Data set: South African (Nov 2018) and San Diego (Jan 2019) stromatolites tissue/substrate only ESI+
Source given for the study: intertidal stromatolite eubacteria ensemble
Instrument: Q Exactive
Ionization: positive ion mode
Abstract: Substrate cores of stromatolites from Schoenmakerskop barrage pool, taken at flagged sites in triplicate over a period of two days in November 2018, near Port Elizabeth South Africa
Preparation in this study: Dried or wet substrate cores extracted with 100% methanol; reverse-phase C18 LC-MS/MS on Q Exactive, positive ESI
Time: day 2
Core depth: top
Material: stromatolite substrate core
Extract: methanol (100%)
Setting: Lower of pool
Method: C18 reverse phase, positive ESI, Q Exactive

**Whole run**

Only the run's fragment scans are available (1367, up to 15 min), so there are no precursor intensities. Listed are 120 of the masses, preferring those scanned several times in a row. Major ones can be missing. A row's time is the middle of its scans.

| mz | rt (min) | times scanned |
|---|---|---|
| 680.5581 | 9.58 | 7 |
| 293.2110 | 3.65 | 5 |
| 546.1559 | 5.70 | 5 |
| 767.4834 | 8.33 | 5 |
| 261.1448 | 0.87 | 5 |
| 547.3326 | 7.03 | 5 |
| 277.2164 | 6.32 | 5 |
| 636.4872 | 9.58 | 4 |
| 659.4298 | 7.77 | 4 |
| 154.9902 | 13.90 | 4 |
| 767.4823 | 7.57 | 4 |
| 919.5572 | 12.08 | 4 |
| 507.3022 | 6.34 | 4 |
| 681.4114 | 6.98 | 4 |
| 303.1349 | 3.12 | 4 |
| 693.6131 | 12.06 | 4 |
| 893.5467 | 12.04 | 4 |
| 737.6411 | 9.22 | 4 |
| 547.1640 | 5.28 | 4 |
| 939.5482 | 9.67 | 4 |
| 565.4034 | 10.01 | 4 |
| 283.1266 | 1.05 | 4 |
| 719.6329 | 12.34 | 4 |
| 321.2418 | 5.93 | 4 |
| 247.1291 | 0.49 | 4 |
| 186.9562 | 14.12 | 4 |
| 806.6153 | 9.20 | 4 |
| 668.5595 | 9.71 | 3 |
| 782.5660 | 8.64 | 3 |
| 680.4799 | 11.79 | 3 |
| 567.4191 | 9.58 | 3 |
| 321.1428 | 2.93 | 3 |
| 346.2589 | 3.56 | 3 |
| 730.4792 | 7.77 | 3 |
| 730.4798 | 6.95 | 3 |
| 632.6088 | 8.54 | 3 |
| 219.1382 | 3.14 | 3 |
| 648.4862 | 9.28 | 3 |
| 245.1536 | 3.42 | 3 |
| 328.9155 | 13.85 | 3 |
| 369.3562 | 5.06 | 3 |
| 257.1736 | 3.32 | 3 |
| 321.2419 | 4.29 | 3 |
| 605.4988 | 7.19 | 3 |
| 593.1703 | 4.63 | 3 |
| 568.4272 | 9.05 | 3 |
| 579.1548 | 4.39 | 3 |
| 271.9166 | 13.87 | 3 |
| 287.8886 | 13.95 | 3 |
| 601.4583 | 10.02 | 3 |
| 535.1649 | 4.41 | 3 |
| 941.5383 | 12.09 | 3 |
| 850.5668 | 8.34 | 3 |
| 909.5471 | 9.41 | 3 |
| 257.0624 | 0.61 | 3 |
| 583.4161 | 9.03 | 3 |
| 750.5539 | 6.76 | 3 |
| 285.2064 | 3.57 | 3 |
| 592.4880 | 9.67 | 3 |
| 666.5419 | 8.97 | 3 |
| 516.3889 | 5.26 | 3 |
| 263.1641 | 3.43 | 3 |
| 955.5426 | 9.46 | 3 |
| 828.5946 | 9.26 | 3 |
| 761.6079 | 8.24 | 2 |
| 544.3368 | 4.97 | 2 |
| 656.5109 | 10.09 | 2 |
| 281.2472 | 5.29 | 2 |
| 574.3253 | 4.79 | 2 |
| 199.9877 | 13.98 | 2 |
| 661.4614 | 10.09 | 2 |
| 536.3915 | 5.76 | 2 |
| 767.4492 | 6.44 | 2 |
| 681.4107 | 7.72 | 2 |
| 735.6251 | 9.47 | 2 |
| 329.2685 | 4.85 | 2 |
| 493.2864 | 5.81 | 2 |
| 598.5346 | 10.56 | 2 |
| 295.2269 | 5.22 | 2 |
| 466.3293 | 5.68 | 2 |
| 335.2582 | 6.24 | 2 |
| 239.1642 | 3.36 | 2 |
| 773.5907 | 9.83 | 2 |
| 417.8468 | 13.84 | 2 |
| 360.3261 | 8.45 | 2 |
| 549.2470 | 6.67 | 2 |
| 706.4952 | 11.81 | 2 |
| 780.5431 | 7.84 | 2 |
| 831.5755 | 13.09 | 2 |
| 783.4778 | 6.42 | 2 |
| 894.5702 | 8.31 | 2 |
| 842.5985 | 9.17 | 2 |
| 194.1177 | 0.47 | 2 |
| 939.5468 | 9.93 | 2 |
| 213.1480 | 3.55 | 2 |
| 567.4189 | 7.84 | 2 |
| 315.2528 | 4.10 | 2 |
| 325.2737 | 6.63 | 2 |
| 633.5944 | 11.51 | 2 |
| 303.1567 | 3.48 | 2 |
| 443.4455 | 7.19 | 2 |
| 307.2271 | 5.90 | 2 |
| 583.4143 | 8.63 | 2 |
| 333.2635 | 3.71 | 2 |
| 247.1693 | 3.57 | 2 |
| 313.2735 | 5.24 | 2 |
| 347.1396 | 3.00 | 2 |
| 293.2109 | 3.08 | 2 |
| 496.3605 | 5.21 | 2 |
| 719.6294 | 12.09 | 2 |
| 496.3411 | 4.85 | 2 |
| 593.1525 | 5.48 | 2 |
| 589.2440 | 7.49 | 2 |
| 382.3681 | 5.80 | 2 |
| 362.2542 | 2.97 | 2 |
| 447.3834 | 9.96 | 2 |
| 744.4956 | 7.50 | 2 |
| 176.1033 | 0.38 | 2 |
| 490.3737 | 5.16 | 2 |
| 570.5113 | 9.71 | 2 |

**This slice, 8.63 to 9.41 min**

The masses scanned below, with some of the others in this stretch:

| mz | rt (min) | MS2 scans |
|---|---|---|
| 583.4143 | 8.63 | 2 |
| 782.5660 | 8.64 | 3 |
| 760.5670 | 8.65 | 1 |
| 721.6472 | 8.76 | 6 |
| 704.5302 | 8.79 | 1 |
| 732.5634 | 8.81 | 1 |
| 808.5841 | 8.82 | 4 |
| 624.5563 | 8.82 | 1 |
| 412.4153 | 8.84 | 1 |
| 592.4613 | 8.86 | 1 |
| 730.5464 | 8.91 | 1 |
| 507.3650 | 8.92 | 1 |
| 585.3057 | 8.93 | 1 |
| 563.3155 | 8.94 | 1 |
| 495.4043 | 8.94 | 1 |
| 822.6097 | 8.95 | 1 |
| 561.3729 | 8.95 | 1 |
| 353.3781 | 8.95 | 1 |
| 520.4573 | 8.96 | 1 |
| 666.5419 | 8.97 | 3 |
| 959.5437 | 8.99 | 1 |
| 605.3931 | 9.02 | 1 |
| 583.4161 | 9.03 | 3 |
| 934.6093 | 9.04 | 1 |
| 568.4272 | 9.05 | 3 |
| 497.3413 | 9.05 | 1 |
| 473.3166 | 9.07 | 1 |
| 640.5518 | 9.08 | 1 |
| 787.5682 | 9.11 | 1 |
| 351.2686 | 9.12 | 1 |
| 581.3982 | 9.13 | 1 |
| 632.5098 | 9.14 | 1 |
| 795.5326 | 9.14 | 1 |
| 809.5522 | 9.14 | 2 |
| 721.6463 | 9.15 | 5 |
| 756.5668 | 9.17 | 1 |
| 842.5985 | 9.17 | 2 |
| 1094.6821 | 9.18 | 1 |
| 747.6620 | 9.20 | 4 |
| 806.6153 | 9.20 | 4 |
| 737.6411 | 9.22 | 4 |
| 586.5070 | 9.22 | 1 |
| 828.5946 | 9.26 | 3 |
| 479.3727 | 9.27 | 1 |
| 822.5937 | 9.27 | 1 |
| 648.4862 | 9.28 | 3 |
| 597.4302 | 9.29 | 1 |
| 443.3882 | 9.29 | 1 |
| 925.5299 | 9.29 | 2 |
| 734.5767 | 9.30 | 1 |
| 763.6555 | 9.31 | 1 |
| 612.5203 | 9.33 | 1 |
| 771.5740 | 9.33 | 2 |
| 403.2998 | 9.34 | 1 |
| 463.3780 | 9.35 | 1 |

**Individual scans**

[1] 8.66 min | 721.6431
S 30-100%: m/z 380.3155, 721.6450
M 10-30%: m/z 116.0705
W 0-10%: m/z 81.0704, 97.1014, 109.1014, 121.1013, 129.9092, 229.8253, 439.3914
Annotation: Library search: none. Candidate ion formulas, none certain: C44H85N2O5+, score 0.17. Fragments with one fitting formula: 121.1013 C9H13+, 116.0705 C5H10NO2+, 109.1014 C8H13+, 97.1014 C7H13+, 81.0704 C6H9+.

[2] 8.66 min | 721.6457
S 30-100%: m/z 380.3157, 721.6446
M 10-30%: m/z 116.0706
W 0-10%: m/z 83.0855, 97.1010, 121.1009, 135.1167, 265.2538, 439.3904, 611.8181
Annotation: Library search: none. Candidate ion formulas, none certain: C44H85N2O5+, score 0.67. Under C44H85N2O5+: fragment formulas: 439.3904 C26H51N2O3+, 380.3157 C23H42NO3+, 135.1167 C10H15+, 121.1009 C9H13+, 116.0706 C5H10NO2+, 97.1010 C7H13+, 83.0855 C6H11+.

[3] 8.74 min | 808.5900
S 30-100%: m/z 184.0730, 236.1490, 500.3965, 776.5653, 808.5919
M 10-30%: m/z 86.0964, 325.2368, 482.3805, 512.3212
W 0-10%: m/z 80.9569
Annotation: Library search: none. No confident formula. Neutral losses: CH4O to 776.5653. Fragments with one fitting formula: 86.0964 C5H12N+.

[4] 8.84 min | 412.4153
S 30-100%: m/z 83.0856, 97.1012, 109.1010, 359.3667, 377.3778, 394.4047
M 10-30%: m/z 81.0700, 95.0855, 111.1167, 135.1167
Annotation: C26H54NO2+; most likely C26H53NO2 as [M+H]+. No structure assigned. Likely class: Fatty Acyls.
Annotated peaks: 394.4047 C26H52NO+ loss of H2O; 377.3778 C26H49O+ loss of H2O + NH3; 359.3667 C26H47+ loss of 2 H2O + NH3; 135.1167 C10H15+; 111.1167 C8H15+; 109.1010 C8H13+; 97.1012 C7H13+; 95.0855 C7H11+; 83.0856 C6H11+; 81.0700 C6H9+

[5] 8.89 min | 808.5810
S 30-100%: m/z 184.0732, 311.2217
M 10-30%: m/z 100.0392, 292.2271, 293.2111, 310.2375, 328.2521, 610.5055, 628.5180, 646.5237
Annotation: PC 38:5, C46H82NO8P, [M+H]+; phosphatidylcholine by its class-specific fragments.
Annotated peaks: 311.2217 C18H31O4+; 310.2375 C18H32NO3+; 293.2111 C18H29O3+; 292.2271 C18H30NO2+; 184.0732 C5H15NO4P+; 100.0392 C4H6NO2+

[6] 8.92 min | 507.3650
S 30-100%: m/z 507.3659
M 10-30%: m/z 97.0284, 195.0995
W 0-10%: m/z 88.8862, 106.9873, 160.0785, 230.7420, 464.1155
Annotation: Tentative composition C28H52NaO6+.
Annotated peaks: 507.3659 C28H52NaO6+ precursor; 195.0995 C9H16NaO3+; 97.0284 C5H5O2+

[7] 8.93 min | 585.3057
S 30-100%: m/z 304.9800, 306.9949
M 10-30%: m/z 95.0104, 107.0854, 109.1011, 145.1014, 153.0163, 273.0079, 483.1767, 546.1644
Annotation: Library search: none. No confident formula. Fragments with one fitting formula: 145.1014 C11H13+, 109.1011 C8H13+, 107.0854 C8H11+.

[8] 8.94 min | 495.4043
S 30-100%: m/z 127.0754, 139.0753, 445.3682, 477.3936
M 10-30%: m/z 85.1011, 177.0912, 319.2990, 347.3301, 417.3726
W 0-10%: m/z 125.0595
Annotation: Composition C30H55O5+; not identified further.
Annotated peaks: 477.3936 C30H53O4+ loss of H2O; 445.3682 C29H49O3+; 417.3726 C28H49O2+ loss of C2H6O3; 347.3301 C24H43O+; 319.2990 C22H39O+; 177.0912 C11H13O2+; 139.0753 C8H11O2+; 127.0754 C7H11O2+; 125.0595 C7H9O2+; 85.1011 C6H13+

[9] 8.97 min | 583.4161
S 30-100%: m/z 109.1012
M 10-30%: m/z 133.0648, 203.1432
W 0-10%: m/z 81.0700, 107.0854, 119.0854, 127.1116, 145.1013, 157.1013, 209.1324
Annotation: Composition C40H55O3+; not identified further. Likely class: Prenol lipids.
Annotated peaks: 209.1324 C16H17+; 203.1432 C14H19O+; 157.1013 C12H13+; 145.1013 C11H13+; 133.0648 C9H9O+; 127.1116 C8H15O+; 119.0854 C9H11+; 109.1012 C8H13+; 107.0854 C8H11+; 81.0700 C6H9+

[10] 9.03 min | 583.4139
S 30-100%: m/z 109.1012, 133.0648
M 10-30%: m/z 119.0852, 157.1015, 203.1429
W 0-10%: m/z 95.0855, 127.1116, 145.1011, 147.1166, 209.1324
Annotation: Composition C40H55O3+; not identified further. Likely class: Prenol lipids.
Annotated peaks: 209.1324 C16H17+; 203.1429 C14H19O+; 157.1015 C12H13+; 147.1166 C11H15+; 145.1011 C11H13+; 133.0648 C9H9O+; 127.1116 C8H15O+; 119.0852 C9H11+; 109.1012 C8H13+; 95.0855 C7H11+

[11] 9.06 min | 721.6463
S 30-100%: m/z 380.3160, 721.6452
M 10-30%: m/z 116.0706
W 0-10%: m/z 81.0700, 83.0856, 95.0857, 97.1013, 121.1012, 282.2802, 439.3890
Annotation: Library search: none. Candidate ion formulas, none certain: C44H85N2O5+, score 0.34. Fragments with one fitting formula: 121.1012 C9H13+, 116.0706 C5H10NO2+, 97.1013 C7H13+, 95.0857 C7H11+, 83.0856 C6H11+, 81.0700 C6H9+.

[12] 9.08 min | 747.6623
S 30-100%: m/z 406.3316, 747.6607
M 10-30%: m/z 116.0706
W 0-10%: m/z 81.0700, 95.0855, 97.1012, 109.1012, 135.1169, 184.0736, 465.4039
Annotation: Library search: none. Candidate ion formulas, none certain: C46H87N2O5+, score 0.20. Fragments with one fitting formula: 135.1169 C10H15+, 116.0706 C5H10NO2+, 109.1012 C8H13+, 97.1012 C7H13+, 95.0855 C7H11+, 81.0700 C6H9+.

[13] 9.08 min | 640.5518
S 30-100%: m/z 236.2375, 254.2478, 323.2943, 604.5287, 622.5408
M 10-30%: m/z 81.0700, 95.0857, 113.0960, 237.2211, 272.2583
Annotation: Tentatively the lipid Cer 38:2;O5 (C38H73NO6, [M+H]+).
Annotated peaks: 622.5408 C38H72NO5+ loss of H2O; 604.5287 C38H70NO4+ loss of 2 H2O; 323.2943 C21H39O2+; 272.2583 C16H34NO2+; 254.2478 C16H32NO+; 237.2211 C16H29O+; 236.2375 C16H30N+; 113.0960 C7H13O+; 95.0857 C7H11+; 81.0700 C6H9+

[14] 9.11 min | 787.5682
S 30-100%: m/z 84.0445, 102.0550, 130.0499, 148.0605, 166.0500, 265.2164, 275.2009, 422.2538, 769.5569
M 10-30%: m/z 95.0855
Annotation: Tentative composition C42H79N2O11+.
Annotated peaks: 769.5569 C42H77N2O10+ loss of H2O; 422.2538 C23H36NO6+; 275.2009 C18H27O2+; 265.2164 C17H29O2+; 166.0500 C8H8NO3+; 148.0605 C5H10NO4+; 130.0499 C5H8NO3+; 102.0550 C4H8NO2+; 95.0855 C7H11+; 84.0445 C4H6NO+

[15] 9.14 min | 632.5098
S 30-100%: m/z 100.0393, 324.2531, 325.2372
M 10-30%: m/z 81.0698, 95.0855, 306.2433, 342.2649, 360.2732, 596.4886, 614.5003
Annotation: C35H70NO8+; most likely C35H69NO8 as [M+H]+. No structure assigned.
Annotated peaks: 614.5003 C35H68NO7+ loss of H2O; 596.4886 C35H66NO6+ loss of 2 H2O; 360.2732 C19H38NO5+; 342.2649 C19H36NO4+; 325.2372 C19H33O4+; 324.2531 C19H34NO3+; 306.2433 C19H32NO2+; 100.0393 C4H6NO2+; 95.0855 C7H11+; 81.0698 C6H9+

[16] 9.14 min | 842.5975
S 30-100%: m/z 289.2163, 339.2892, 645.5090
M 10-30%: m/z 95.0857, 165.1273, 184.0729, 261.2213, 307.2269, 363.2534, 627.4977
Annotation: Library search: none. No confident formula. Fragments with one fitting formula: 165.1273 C11H17O+, 95.0857 C7H11+.

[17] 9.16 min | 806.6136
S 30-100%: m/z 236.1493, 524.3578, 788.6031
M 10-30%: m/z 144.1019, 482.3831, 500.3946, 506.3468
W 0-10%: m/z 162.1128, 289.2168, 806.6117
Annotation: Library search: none. No confident formula. Neutral losses: H2O to 788.6031. Fragments with one fitting formula: 162.1128 C7H16NO3+, 144.1019 C7H14NO2+.

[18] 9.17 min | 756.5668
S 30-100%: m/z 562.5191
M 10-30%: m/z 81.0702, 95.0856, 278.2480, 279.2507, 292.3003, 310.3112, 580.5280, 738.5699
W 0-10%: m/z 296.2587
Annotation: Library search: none. No confident formula. Fragments with one fitting formula: 95.0856 C7H11+, 81.0702 C6H9+.

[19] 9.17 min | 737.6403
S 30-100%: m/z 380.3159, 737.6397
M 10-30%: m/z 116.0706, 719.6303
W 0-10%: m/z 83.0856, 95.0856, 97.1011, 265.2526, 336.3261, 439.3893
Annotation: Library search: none. Candidate ion formulas, none certain: C44H85N2O6+, score 0.88. Top candidate: [M+H]+ of C44H84N2O6. Under C44H85N2O6+: fragment formulas: 719.6303 C44H83N2O5+, 439.3893 C26H51N2O3+, 380.3159 C23H42NO3+, 336.3261 C22H42NO+, 265.2526 C18H33O+, 116.0706 C5H10NO2+, 97.1011 C7H13+, 95.0856 C7H11+, 83.0856 C6H11+. Neutral losses: H2O to 719.6303.

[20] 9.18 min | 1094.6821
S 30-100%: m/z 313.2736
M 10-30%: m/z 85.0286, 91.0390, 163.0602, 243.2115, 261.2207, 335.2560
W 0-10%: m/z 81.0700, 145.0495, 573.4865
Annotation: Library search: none. No confident formula. Fragments with one fitting formula: 163.0602 C6H11O5+, 145.0495 C6H9O4+, 91.0390 C3H7O3+, 85.0286 C4H5O2+, 81.0700 C6H9+.

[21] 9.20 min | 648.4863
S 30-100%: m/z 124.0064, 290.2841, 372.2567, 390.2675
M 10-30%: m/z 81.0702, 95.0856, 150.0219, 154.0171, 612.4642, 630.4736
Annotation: C35H70NO7S+; most likely C35H69NO7S as [M+H]+. No structure assigned.
Annotated peaks: 630.4736 C35H68NO6S+ loss of H2O; 612.4642 C35H66NO5S+ loss of 2 H2O; 390.2675 C20H40NO4S+; 372.2567 C20H38NO3S+; 290.2841 C20H36N+; 154.0171 C3H8NO4S+; 150.0219 C4H8NO3S+; 124.0064 C2H6NO3S+; 95.0856 C7H11+; 81.0702 C6H9+

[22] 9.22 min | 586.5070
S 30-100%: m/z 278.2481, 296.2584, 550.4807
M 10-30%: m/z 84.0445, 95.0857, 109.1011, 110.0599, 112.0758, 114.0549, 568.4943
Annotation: Tentatively the lipid Cer 34:1;O5 (C34H67NO6, [M+H]+).
Annotated peaks: 568.4943 C34H66NO5+ loss of H2O; 550.4807 C34H64NO4+ loss of 2 H2O; 296.2584 C18H34NO2+; 278.2481 C18H32NO+; 114.0549 C5H8NO2+; 112.0758 C6H10NO+; 110.0599 C6H8NO+; 109.1011 C8H13+; 95.0857 C7H11+; 84.0445 C4H6NO+

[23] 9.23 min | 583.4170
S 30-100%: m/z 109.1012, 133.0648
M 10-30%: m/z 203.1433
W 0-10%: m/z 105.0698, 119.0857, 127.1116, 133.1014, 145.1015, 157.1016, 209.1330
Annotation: Composition C40H55O3+; not identified further. Likely class: Prenol lipids.
Annotated peaks: 209.1330 C16H17+; 203.1433 C14H19O+; 157.1016 C12H13+; 145.1015 C11H13+; 133.1014 C10H13+; 133.0648 C9H9O+; 127.1116 C8H15O+; 119.0857 C9H11+; 109.1012 C8H13+; 105.0698 C8H9+

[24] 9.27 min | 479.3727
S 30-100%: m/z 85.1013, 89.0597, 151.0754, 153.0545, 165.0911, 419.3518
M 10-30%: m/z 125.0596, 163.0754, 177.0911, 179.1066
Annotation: C29H51O5+; most likely C29H50O5 as [M+H]+. No structure assigned.
Annotated peaks: 419.3518 C27H47O3+ loss of C2H4O2; 179.1066 C11H15O2+; 177.0911 C11H13O2+; 165.0911 C10H13O2+; 163.0754 C10H11O2+; 153.0545 C8H9O3+; 151.0754 C9H11O2+; 125.0596 C7H9O2+; 85.1013 C6H13+

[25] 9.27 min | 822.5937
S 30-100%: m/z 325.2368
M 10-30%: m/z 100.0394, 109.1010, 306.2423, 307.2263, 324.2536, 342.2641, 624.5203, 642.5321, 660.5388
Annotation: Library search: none. No confident formula. Neutral losses: C6H10O5 to 660.5388, C6H12O6 to 642.5321. Fragments with one fitting formula: 109.1010 C8H13+, 100.0394 C4H6NO2+.

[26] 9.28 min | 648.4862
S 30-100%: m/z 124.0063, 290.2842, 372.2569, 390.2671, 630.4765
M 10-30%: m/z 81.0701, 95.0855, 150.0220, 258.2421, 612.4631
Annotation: C35H70NO7S+; most likely C35H69NO7S as [M+H]+. No structure assigned.
Annotated peaks: 630.4765 C35H68NO6S+ loss of H2O; 612.4631 C35H66NO5S+ loss of 2 H2O; 390.2671 C20H40NO4S+; 372.2569 C20H38NO3S+; 290.2842 C20H36N+; 258.2421 C15H32NO2+; 150.0220 C4H8NO3S+; 124.0063 C2H6NO3S+; 95.0855 C7H11+; 81.0701 C6H9+

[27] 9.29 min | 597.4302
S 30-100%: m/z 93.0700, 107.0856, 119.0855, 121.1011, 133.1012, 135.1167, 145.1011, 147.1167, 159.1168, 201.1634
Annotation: Tentative composition C41H57O3+.
Annotated peaks: 201.1634 C15H21+; 159.1168 C12H15+; 147.1167 C11H15+; 145.1011 C11H13+; 135.1167 C10H15+; 133.1012 C10H13+; 121.1011 C9H13+; 119.0855 C9H11+; 107.0856 C8H11+; 93.0700 C7H9+

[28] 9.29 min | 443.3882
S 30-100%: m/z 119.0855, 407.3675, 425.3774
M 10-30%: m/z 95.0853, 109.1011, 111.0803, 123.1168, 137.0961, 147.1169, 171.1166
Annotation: C30H51O2+; most likely C30H50O2 as [M+H]+. No structure assigned. Likely class: Steroids and steroid derivatives.
Annotated peaks: 425.3774 C30H49O+ loss of H2O; 407.3675 C30H47+ loss of 2 H2O; 171.1166 C13H15+; 147.1169 C11H15+; 137.0961 C9H13O+; 123.1168 C9H15+; 119.0855 C9H11+; 111.0803 C7H11O+; 109.1011 C8H13+; 95.0853 C7H11+

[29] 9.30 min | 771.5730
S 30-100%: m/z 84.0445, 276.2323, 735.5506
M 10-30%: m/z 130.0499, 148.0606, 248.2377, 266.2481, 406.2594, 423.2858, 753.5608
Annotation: C42H79N2O10+; most likely C42H78N2O10 as [M+H]+. No structure assigned.
Annotated peaks: 753.5608 C42H77N2O9+ loss of H2O; 735.5506 C42H75N2O8+ loss of 2 H2O; 423.2858 C23H39N2O5+; 406.2594 C23H36NO5+; 276.2323 C18H30NO+; 266.2481 C17H32NO+; 248.2377 C17H30N+; 148.0606 C5H10NO4+; 130.0499 C5H8NO3+; 84.0445 C4H6NO+

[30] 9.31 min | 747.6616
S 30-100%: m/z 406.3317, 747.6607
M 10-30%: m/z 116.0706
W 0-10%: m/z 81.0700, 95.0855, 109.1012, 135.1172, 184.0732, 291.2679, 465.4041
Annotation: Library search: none. Candidate ion formulas, none certain: C46H87N2O5+, score 0.46. Fragments with one fitting formula: 135.1172 C10H15+, 116.0706 C5H10NO2+, 109.1012 C8H13+, 95.0855 C7H11+, 81.0700 C6H9+.

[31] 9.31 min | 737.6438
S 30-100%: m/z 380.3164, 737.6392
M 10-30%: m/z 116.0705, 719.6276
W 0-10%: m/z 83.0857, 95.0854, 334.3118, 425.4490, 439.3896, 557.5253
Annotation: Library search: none. No confident formula. Fragments with one fitting formula: 116.0705 C5H10NO2+, 95.0854 C7H11+, 83.0857 C6H11+.

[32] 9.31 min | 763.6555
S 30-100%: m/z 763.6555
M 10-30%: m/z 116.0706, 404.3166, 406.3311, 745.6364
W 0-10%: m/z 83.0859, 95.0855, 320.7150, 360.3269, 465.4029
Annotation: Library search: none. No confident formula. Fragments with one fitting formula: 116.0706 C5H10NO2+, 95.0855 C7H11+, 83.0859 C6H11+.

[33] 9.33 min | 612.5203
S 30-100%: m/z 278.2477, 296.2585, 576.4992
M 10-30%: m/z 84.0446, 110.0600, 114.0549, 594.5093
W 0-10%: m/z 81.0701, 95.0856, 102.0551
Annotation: Tentatively the lipid Cer 36:2;O5 (C36H69NO6, [M+H]+).
Annotated peaks: 594.5093 C36H68NO5+ loss of H2O; 576.4992 C36H66NO4+ loss of 2 H2O; 296.2585 C18H34NO2+; 278.2477 C18H32NO+; 114.0549 C5H8NO2+; 110.0600 C6H8NO+; 102.0551 C4H8NO2+; 95.0856 C7H11+; 84.0446 C4H6NO+; 81.0701 C6H9+

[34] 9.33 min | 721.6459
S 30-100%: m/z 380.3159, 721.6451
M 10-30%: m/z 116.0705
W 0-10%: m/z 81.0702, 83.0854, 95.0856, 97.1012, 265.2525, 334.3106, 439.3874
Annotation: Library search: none. Candidate ion formulas, none certain: C44H85N2O5+, score 0.56. Under C44H85N2O5+: fragments: 439.3874 C26H51N2O3+, 380.3159 C23H42NO3+, 334.3106 C22H40NO+, 265.2525 C18H33O+, 116.0705 C5H10NO2+, 97.1012 C7H13+, 95.0856 C7H11+, 83.0854 C6H11+, 81.0702 C6H9+.

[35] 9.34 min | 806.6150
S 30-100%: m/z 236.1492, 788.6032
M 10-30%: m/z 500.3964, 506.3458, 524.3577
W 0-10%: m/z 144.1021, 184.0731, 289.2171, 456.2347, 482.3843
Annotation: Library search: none. No confident formula. Neutral losses: H2O to 788.6032. Fragments with one fitting formula: 144.1021 C7H14NO2+.

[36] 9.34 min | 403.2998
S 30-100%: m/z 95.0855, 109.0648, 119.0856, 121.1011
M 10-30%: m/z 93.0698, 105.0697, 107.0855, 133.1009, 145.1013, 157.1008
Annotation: Precursor ion composition C29H39O+; no structure assigned.
Annotated peaks: 157.1008 C12H13+; 145.1013 C11H13+; 133.1009 C10H13+; 121.1011 C9H13+; 119.0856 C9H11+; 109.0648 C7H9O+; 107.0855 C8H11+; 105.0697 C8H9+; 95.0855 C7H11+; 93.0698 C7H9+

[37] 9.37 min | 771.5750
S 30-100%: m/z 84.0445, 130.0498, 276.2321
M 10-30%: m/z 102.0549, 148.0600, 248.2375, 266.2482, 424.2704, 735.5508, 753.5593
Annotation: C42H79N2O10+; most likely C42H78N2O10 as [M+H]+. No structure assigned.
Annotated peaks: 753.5593 C42H77N2O9+ loss of H2O; 735.5508 C42H75N2O8+ loss of 2 H2O; 424.2704 C23H38NO6+; 276.2321 C18H30NO+; 266.2482 C17H32NO+; 248.2375 C17H30N+; 148.0600 C5H10NO4+; 130.0498 C5H8NO3+; 102.0549 C4H8NO2+; 84.0445 C4H6NO+

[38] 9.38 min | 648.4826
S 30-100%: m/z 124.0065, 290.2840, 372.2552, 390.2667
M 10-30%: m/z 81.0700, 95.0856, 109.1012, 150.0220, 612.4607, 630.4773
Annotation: C35H70NO7S+; most likely C35H69NO7S as [M+H]+. No structure assigned.
Annotated peaks: 630.4773 C35H68NO6S+ loss of H2O; 390.2667 C20H40NO4S+; 372.2552 C20H38NO3S+; 290.2840 C20H36N+; 150.0220 C4H8NO3S+; 124.0065 C2H6NO3S+; 109.1012 C8H13+; 95.0856 C7H11+; 81.0700 C6H9+

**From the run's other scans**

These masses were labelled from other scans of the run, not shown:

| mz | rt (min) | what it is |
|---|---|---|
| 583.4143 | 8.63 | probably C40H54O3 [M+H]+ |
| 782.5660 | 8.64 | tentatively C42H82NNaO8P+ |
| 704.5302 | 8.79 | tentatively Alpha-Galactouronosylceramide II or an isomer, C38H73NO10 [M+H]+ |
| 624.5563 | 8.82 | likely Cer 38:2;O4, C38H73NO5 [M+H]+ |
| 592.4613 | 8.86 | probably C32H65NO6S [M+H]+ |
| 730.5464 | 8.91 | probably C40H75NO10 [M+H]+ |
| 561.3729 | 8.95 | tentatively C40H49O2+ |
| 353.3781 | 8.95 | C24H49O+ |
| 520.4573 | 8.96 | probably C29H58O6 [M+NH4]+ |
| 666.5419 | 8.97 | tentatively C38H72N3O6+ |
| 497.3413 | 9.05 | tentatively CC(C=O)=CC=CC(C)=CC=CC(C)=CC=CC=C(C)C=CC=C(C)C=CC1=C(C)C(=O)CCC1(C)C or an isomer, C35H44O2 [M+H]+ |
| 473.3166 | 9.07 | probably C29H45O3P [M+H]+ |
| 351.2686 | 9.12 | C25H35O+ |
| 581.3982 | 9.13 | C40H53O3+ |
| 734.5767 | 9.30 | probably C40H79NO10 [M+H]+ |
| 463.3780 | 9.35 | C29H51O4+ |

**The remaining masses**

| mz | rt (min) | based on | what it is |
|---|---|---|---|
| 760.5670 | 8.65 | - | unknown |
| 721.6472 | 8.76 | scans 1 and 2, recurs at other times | unknown (perhaps background, or a peak's tail) |
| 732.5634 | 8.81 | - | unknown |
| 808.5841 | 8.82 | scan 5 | PC 38:5, C46H82NO8P [M+H]+ |
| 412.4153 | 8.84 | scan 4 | probably C26H53NO2 [M+H]+ |
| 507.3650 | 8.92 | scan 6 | tentatively C28H52NaO6+ |
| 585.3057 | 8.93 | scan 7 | unknown |
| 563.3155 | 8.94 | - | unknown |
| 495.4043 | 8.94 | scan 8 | C30H55O5+ |
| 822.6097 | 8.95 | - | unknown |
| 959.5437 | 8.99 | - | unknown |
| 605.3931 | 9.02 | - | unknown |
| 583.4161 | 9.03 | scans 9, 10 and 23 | C40H55O3+ |
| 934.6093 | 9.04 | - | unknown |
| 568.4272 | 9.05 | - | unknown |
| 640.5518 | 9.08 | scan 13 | tentatively Cer 38:2;O5, C38H73NO6 [M+H]+ |
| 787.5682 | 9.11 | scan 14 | tentatively C42H79N2O11+ |
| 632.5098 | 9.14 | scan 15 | probably C35H69NO8 [M+H]+ |
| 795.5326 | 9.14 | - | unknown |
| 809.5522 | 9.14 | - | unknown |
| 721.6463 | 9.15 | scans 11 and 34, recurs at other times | unknown (perhaps background, or a peak's tail) |
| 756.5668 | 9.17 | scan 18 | unknown |
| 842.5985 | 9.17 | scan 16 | unknown |
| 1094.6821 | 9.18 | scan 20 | unknown |
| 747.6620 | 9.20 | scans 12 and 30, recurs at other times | unknown (perhaps background, or a peak's tail) |
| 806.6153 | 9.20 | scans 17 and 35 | unknown |
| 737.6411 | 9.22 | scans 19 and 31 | unknown |
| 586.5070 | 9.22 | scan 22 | tentatively Cer 34:1;O5, C34H67NO6 [M+H]+ |
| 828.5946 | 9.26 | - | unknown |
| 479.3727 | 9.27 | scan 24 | probably C29H50O5 [M+H]+ |
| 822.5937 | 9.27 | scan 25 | unknown |
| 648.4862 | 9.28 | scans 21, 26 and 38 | probably C35H69NO7S [M+H]+ |
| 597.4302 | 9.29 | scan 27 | tentatively C41H57O3+ |
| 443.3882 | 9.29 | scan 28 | probably C30H50O2 [M+H]+ |
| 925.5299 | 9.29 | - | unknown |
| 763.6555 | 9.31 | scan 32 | unknown |
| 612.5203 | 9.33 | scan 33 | tentatively Cer 36:2;O5, C36H69NO6 [M+H]+ |
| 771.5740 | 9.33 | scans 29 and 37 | probably C42H78N2O10 [M+H]+ |
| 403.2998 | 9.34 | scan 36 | C29H39O+ |